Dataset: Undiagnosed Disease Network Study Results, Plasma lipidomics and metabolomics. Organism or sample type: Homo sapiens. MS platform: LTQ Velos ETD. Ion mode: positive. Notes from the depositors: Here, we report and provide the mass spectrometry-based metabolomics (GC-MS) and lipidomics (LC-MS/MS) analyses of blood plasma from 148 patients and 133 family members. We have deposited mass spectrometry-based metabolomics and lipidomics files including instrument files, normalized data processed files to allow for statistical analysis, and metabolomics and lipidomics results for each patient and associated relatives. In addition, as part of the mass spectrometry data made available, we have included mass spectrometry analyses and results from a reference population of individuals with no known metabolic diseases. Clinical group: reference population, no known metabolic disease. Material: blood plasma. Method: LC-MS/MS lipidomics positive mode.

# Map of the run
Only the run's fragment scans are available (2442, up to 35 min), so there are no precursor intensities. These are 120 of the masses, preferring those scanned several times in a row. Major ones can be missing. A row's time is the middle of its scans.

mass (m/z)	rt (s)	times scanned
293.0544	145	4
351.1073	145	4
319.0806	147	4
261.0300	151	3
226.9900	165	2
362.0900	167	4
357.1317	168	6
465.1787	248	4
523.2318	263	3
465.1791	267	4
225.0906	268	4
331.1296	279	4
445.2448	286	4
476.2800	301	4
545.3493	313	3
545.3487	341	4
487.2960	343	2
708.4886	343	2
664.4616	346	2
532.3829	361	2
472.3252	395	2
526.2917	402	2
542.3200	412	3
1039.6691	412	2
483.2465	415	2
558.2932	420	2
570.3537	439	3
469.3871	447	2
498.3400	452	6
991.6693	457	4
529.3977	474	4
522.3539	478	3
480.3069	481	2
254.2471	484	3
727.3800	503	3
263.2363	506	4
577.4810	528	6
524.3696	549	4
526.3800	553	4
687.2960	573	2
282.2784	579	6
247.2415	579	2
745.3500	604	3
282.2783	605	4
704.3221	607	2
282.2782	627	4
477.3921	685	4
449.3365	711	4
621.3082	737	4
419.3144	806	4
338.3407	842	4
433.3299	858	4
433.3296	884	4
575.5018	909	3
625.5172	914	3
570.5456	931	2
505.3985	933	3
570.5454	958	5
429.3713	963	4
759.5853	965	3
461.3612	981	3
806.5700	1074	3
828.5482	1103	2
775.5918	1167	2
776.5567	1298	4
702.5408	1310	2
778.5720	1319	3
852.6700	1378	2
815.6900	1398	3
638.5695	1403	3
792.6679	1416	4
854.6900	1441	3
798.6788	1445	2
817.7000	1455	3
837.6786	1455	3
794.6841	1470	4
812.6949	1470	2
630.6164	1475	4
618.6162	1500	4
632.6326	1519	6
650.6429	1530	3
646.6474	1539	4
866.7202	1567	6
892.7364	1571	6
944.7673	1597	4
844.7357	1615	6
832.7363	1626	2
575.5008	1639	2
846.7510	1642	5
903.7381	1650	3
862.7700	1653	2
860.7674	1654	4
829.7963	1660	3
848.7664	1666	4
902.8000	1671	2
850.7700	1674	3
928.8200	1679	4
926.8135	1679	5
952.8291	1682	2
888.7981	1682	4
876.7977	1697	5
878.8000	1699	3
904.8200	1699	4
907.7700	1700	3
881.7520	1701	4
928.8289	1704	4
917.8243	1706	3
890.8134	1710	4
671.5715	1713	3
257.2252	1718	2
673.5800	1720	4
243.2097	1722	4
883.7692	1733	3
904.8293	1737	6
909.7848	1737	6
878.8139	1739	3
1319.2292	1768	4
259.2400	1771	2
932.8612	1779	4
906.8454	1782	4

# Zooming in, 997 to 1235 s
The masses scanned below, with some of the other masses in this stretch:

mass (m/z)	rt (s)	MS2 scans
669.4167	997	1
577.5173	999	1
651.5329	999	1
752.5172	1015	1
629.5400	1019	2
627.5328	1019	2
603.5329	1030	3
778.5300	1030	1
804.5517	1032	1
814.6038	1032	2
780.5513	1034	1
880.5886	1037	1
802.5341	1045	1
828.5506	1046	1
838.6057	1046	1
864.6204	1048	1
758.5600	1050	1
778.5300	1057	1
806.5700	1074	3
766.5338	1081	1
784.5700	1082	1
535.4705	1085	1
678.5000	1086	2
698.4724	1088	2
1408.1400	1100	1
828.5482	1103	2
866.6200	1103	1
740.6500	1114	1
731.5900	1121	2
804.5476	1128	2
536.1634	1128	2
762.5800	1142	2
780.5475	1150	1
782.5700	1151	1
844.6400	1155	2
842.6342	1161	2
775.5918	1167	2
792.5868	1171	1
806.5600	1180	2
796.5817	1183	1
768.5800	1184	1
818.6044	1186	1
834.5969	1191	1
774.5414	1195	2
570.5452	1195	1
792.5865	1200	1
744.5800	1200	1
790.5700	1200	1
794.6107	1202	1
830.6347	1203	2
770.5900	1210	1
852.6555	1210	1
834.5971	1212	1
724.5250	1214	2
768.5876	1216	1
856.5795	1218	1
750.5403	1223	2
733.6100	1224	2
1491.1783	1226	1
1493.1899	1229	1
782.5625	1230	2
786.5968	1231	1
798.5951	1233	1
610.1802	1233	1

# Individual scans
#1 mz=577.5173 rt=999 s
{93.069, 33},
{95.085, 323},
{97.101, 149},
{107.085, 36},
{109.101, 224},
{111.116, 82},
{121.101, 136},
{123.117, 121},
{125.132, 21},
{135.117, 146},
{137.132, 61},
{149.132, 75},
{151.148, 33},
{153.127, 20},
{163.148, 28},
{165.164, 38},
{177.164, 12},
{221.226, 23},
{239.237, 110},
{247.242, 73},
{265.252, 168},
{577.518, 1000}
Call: The ion is C37H69O4+. Likely class: Glycerolipids.
Assigned peaks: 93.069 = C7H9+; 95.085 = C7H11+; 97.101 = C7H13+; 107.085 = C8H11+; 109.101 = C8H13+; 111.116 = C8H15+; 121.101 = C9H13+; 123.117 = C9H15+; 125.132 = C9H17+; 135.117 = C10H15+; 137.132 = C10H17+; 149.132 = C11H17+; 151.148 = C11H19+; 153.127 = C10H17O+; 163.148 = C12H19+; 165.164 = C12H21+; 221.226 = C16H29+; 239.237 = C16H31O+; 247.242 = C18H31+; 265.252 = C18H33O+; 577.518 = C37H69O4+ precursor

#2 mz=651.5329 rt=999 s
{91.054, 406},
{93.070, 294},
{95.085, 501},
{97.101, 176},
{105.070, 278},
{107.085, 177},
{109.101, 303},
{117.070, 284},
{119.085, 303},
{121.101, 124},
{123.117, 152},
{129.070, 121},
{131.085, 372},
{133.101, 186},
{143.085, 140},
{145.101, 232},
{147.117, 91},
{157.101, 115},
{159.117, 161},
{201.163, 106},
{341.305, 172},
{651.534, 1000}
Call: Likely formula C43H72O5 ([M+H-H2O]+, ion C43H71O4+). Likely class: Glycerolipids.
Assigned peaks: 91.054 = C7H7+; 93.070 = C7H9+; 95.085 = C7H11+; 97.101 = C7H13+; 105.070 = C8H9+; 107.085 = C8H11+; 109.101 = C8H13+; 117.070 = C9H9+; 119.085 = C9H11+; 121.101 = C9H13+; 123.117 = C9H15+; 129.070 = C10H9+; 131.085 = C10H11+; 133.101 = C10H13+; 143.085 = C11H11+; 145.101 = C11H13+; 147.117 = C11H15+; 157.101 = C12H13+; 159.117 = C12H15+; 201.163 = C15H21+; 341.305 = C21H41O3+; 651.534 = C43H71O4+ precursor

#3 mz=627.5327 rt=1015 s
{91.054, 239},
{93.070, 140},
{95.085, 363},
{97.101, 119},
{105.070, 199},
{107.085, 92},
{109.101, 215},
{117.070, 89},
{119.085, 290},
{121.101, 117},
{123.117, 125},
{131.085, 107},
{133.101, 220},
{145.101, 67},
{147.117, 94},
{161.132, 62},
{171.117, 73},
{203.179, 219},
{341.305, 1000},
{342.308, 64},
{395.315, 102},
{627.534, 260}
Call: The ion is C41H71O4+. Likely class: Glycerolipids.
Assigned peaks: 91.054 = C7H7+; 93.070 = C7H9+; 95.085 = C7H11+; 97.101 = C7H13+; 105.070 = C8H9+; 107.085 = C8H11+; 109.101 = C8H13+; 117.070 = C9H9+; 119.085 = C9H11+; 121.101 = C9H13+; 123.117 = C9H15+; 131.085 = C10H11+; 133.101 = C10H13+; 145.101 = C11H13+; 147.117 = C11H15+; 161.132 = C12H17+; 171.117 = C13H15+; 203.179 = C15H23+; 341.305 = C21H41O3+; 395.315 = C24H43O4+; 627.534 = C41H71O4+ precursor

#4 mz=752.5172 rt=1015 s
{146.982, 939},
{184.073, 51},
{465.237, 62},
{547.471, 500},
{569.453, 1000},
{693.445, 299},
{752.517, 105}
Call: Likely formula C40H76NO8P ([M+Na]+, ion C40H76NNaO8P+). Likely class: Glycerophospholipids.
Assigned peaks: 146.982 = C2H5NaO4P+; 465.237 = C23H39NaO6P+; 547.471 = C35H63O4+; 693.445 = C37H67NaO8P+ loss of C3H9N; 752.517 = C40H76NNaO8P+ precursor

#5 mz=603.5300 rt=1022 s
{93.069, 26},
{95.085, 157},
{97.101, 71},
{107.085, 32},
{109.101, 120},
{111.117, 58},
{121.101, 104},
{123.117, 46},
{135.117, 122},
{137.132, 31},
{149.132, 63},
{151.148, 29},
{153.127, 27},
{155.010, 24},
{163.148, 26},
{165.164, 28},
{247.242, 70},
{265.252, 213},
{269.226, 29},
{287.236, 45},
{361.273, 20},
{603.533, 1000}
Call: Likely formula C39H72O5 ([M+H-H2O]+, ion C39H71O4+). Likely class: Glycerolipids.
Assigned peaks: 93.069 = C7H9+; 95.085 = C7H11+; 97.101 = C7H13+; 107.085 = C8H11+; 109.101 = C8H13+; 111.117 = C8H15+; 121.101 = C9H13+; 123.117 = C9H15+; 135.117 = C10H15+; 137.132 = C10H17+; 149.132 = C11H17+; 151.148 = C11H19+; 153.127 = C10H17O+; 163.148 = C12H19+; 165.164 = C12H21+; 247.242 = C18H31+; 265.252 = C18H33O+; 269.226 = C20H29+; 287.236 = C20H31O+; 361.273 = C23H37O3+; 603.533 = C39H71O4+ precursor

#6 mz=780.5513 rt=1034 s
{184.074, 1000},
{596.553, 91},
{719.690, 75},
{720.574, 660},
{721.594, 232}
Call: [M+H]+ of PC 36:5, C44H78NO8P (rule-based lipid annotation).

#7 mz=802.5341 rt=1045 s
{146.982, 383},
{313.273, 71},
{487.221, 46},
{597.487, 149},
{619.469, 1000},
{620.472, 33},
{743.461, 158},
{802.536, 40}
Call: Likely formula C44H78NO8P ([M+Na]+, ion C44H78NNaO8P+). Likely class: Glycerophospholipids.
Assigned peaks: 146.982 = C2H5NaO4P+; 313.273 = C19H37O3+; 487.221 = C25H37NaO6P+; 597.487 = C39H65O4+; 743.461 = C41H69NaO8P+ loss of C3H9N; 802.536 = C44H78NNaO8P+ precursor

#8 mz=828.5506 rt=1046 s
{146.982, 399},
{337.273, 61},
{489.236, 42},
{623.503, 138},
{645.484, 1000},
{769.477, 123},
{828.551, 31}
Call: Likely formula C46H80NO8P ([M+Na]+, ion C46H80NNaO8P+). Likely class: Glycerophospholipids.
Assigned peaks: 146.982 = C2H5NaO4P+; 337.273 = C21H37O3+; 489.236 = C25H39NaO6P+; 623.503 = C41H67O4+; 769.477 = C43H71NaO8P+ loss of C3H9N; 828.551 = C46H80NNaO8P+ precursor

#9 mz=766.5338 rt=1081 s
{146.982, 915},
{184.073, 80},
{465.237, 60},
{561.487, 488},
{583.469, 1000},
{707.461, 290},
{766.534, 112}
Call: Likely formula C41H78NO8P ([M+Na]+, ion C41H78NNaO8P+). Likely class: Glycerophospholipids.
Assigned peaks: 146.982 = C2H5NaO4P+; 465.237 = C23H39NaO6P+; 561.487 = C36H65O4+; 707.461 = C38H69NaO8P+ loss of C3H9N; 766.534 = C41H78NNaO8P+ precursor

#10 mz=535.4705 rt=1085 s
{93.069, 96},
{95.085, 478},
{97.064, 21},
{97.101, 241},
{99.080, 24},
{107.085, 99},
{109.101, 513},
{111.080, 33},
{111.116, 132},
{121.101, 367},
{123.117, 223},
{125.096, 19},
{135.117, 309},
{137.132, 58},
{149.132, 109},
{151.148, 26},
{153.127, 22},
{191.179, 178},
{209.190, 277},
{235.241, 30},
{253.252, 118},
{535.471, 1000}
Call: The ion is C34H63O4+. Likely class: Glycerolipids.
Assigned peaks: 93.069 = C7H9+; 95.085 = C7H11+; 97.064 = C6H9O+; 97.101 = C7H13+; 99.080 = C6H11O+; 107.085 = C8H11+; 109.101 = C8H13+; 111.080 = C7H11O+; 111.116 = C8H15+; 121.101 = C9H13+; 123.117 = C9H15+; 135.117 = C10H15+; 137.132 = C10H17+; 149.132 = C11H17+; 151.148 = C11H19+; 153.127 = C10H17O+; 191.179 = C14H23+; 209.190 = C14H25O+; 235.241 = C17H31+; 253.252 = C17H33O+; 535.471 = C34H63O4+ precursor

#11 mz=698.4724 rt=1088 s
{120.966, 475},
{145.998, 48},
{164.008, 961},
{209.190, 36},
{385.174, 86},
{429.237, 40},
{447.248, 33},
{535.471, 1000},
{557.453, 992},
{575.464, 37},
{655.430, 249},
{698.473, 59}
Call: Likely formula C36H70NO8P ([M+Na]+, ion C36H70NNaO8P+). Likely class: Glycerophospholipids.
Assigned peaks: 145.998 = C2H6NNaO3P+; 164.008 = C2H8NNaO4P+; 385.174 = C17H31NaO6P+; 429.237 = C20H39NaO6P+; 535.471 = C34H63O4+; 557.453 = C34H62NaO4+; 655.430 = C34H65NaO8P+ loss of C2H5N; 698.473 = C36H70NNaO8P+ precursor

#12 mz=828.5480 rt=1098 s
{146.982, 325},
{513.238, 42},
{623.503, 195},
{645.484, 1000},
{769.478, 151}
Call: Likely formula C46H80NO8P ([M+Na]+, ion C46H80NNaO8P+). Likely class: Glycerophospholipids.
Assigned peaks: 146.982 = C2H5NaO4P+; 513.238 = C27H39NaO6P+; 623.503 = C41H67O4+; 769.478 = C43H71NaO8P+ loss of C3H9N

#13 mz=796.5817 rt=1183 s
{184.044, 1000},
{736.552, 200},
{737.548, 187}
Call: Tentative composition C45H83NO8P+. A better scan would help confirm this.

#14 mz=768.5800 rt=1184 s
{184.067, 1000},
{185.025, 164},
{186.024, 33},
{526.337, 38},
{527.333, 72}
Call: Tentative composition C44H81NO7P+. The selected precursor is its M+2 isotope peak.

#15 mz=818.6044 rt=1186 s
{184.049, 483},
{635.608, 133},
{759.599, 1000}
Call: Tentative composition C48H85NO7P+. A better scan would help confirm this.

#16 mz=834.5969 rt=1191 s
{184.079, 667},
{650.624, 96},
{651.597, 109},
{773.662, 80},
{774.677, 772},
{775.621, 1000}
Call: The ion is C48H85NO8P+. A better scan would help confirm this. Some main peaks are unassigned, so the spectrum may be mixed.

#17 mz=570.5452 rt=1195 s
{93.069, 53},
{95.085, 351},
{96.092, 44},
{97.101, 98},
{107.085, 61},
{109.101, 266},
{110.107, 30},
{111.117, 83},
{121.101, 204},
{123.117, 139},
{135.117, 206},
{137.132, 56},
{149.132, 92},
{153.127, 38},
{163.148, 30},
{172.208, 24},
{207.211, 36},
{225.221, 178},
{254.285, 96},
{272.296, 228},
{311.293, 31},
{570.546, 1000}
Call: Fragments with one fitting formula: 163.148 C12H19+, 153.127 C10H17O+, 149.132 C11H17+, 137.132 C10H17+, 135.117 C10H15+, 123.117 C9H15+, 121.101 C9H13+, 111.117 C8H15+, 109.101 C8H13+, 107.085 C8H11+, 97.101 C7H13+, 95.085 C7H11+, 93.069 C7H9+.

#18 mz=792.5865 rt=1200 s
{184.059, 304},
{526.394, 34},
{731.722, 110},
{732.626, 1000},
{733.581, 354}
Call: Tentative composition C46H83NO7P+. Some main peaks are unassigned, so the spectrum may be mixed.

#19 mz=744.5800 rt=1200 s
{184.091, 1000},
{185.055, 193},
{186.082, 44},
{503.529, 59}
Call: Tentative composition C42H81NO7P+. The selected precursor is its M+2 isotope peak.

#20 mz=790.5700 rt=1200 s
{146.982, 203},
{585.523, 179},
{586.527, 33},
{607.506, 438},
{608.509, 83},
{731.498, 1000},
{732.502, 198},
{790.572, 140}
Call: Likely formula C44H82NO7P ([M+Na]+, ion C44H82NNaO7P+). Likely class: Glycerophospholipids.
Assigned peaks: 146.982 = C2H5NaO4P+; 585.523 = C39H69O3+; 731.498 = C41H73NaO7P+ loss of C3H9N; 790.572 = C44H82NNaO7P+ precursor

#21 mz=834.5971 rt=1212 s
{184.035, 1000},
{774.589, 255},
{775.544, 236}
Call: Tentative composition C48H85NO8P+. A better scan would help confirm this.

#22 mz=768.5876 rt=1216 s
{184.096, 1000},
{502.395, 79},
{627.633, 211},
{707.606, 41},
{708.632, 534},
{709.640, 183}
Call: Tentative composition C44H83NO7P+. Likely class: Glycerophospholipids. A better scan would help confirm this.
Assigned peaks: 184.096 = C9H14NO3+

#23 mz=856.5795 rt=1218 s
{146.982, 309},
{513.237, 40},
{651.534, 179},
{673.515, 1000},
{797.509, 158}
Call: A weak lead: PC 40:6, C48H84NO8P, [M+Na]+.
Assigned peaks: 146.982 = C2H5NaO4P+; 651.534 = C43H71O4+; 797.509 = C45H75NaO8P+ loss of C3H9N

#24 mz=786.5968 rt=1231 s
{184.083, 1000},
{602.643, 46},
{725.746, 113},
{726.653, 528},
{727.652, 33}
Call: Tentative composition C44H85NO8P+. A better scan would help confirm this.

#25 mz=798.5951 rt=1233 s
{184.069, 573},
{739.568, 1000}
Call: Tentative composition C45H85NO8P+. A better scan would help confirm this.

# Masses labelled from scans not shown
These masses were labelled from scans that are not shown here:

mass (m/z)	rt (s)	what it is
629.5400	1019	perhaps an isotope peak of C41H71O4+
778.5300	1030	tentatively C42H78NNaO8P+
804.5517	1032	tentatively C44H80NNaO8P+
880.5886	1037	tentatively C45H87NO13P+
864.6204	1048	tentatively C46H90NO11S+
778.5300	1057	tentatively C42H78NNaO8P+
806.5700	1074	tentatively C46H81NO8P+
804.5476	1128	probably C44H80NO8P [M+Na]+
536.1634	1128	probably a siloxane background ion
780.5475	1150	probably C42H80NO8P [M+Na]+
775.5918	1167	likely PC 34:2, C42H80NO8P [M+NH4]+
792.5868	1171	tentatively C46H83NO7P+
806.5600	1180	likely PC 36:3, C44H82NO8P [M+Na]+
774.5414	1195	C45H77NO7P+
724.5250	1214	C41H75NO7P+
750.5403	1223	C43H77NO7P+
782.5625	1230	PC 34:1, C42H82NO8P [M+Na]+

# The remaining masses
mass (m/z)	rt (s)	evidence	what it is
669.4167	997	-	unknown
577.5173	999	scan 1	C37H69O4+
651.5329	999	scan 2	probably C43H72O5 [M+H-H2O]+
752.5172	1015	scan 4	probably C40H76NO8P [M+Na]+
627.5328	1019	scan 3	C41H71O4+
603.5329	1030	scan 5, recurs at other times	probably C39H72O5 [M+H-H2O]+ (perhaps background, or a peak's tail)
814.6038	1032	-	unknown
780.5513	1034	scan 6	PC 36:5, C44H78NO8P [M+H]+
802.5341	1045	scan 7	probably C44H78NO8P [M+Na]+
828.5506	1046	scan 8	probably C46H80NO8P [M+Na]+
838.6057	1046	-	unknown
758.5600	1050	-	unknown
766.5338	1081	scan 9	probably C41H78NO8P [M+Na]+
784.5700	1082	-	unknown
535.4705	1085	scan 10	C34H63O4+
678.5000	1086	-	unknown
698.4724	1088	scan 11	probably C36H70NO8P [M+Na]+
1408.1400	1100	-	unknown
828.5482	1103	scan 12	probably C46H80NO8P [M+Na]+
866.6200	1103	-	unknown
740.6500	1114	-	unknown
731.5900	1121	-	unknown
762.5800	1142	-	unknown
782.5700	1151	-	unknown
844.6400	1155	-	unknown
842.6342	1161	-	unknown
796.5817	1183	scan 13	tentatively C45H83NO8P+
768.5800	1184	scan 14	perhaps an isotope peak of C44H81NO7P+
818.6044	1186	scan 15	tentatively C48H85NO7P+
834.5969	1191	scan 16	probably C48H85NO8P+ (the spectrum may be mixed)
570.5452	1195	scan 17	unknown
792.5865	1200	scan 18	tentatively C46H83NO7P+ (the spectrum may be mixed)
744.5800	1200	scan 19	perhaps an isotope peak of C42H81NO7P+
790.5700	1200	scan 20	probably C44H82NO7P [M+Na]+
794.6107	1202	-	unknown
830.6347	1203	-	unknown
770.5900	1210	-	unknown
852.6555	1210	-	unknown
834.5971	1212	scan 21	tentatively C48H85NO8P+
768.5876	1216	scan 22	tentatively C44H83NO7P+
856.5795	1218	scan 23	tentatively PC 40:6, C48H84NO8P [M+Na]+
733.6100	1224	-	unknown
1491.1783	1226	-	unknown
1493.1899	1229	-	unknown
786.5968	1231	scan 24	tentatively C44H85NO8P+
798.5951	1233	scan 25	tentatively C45H85NO8P+
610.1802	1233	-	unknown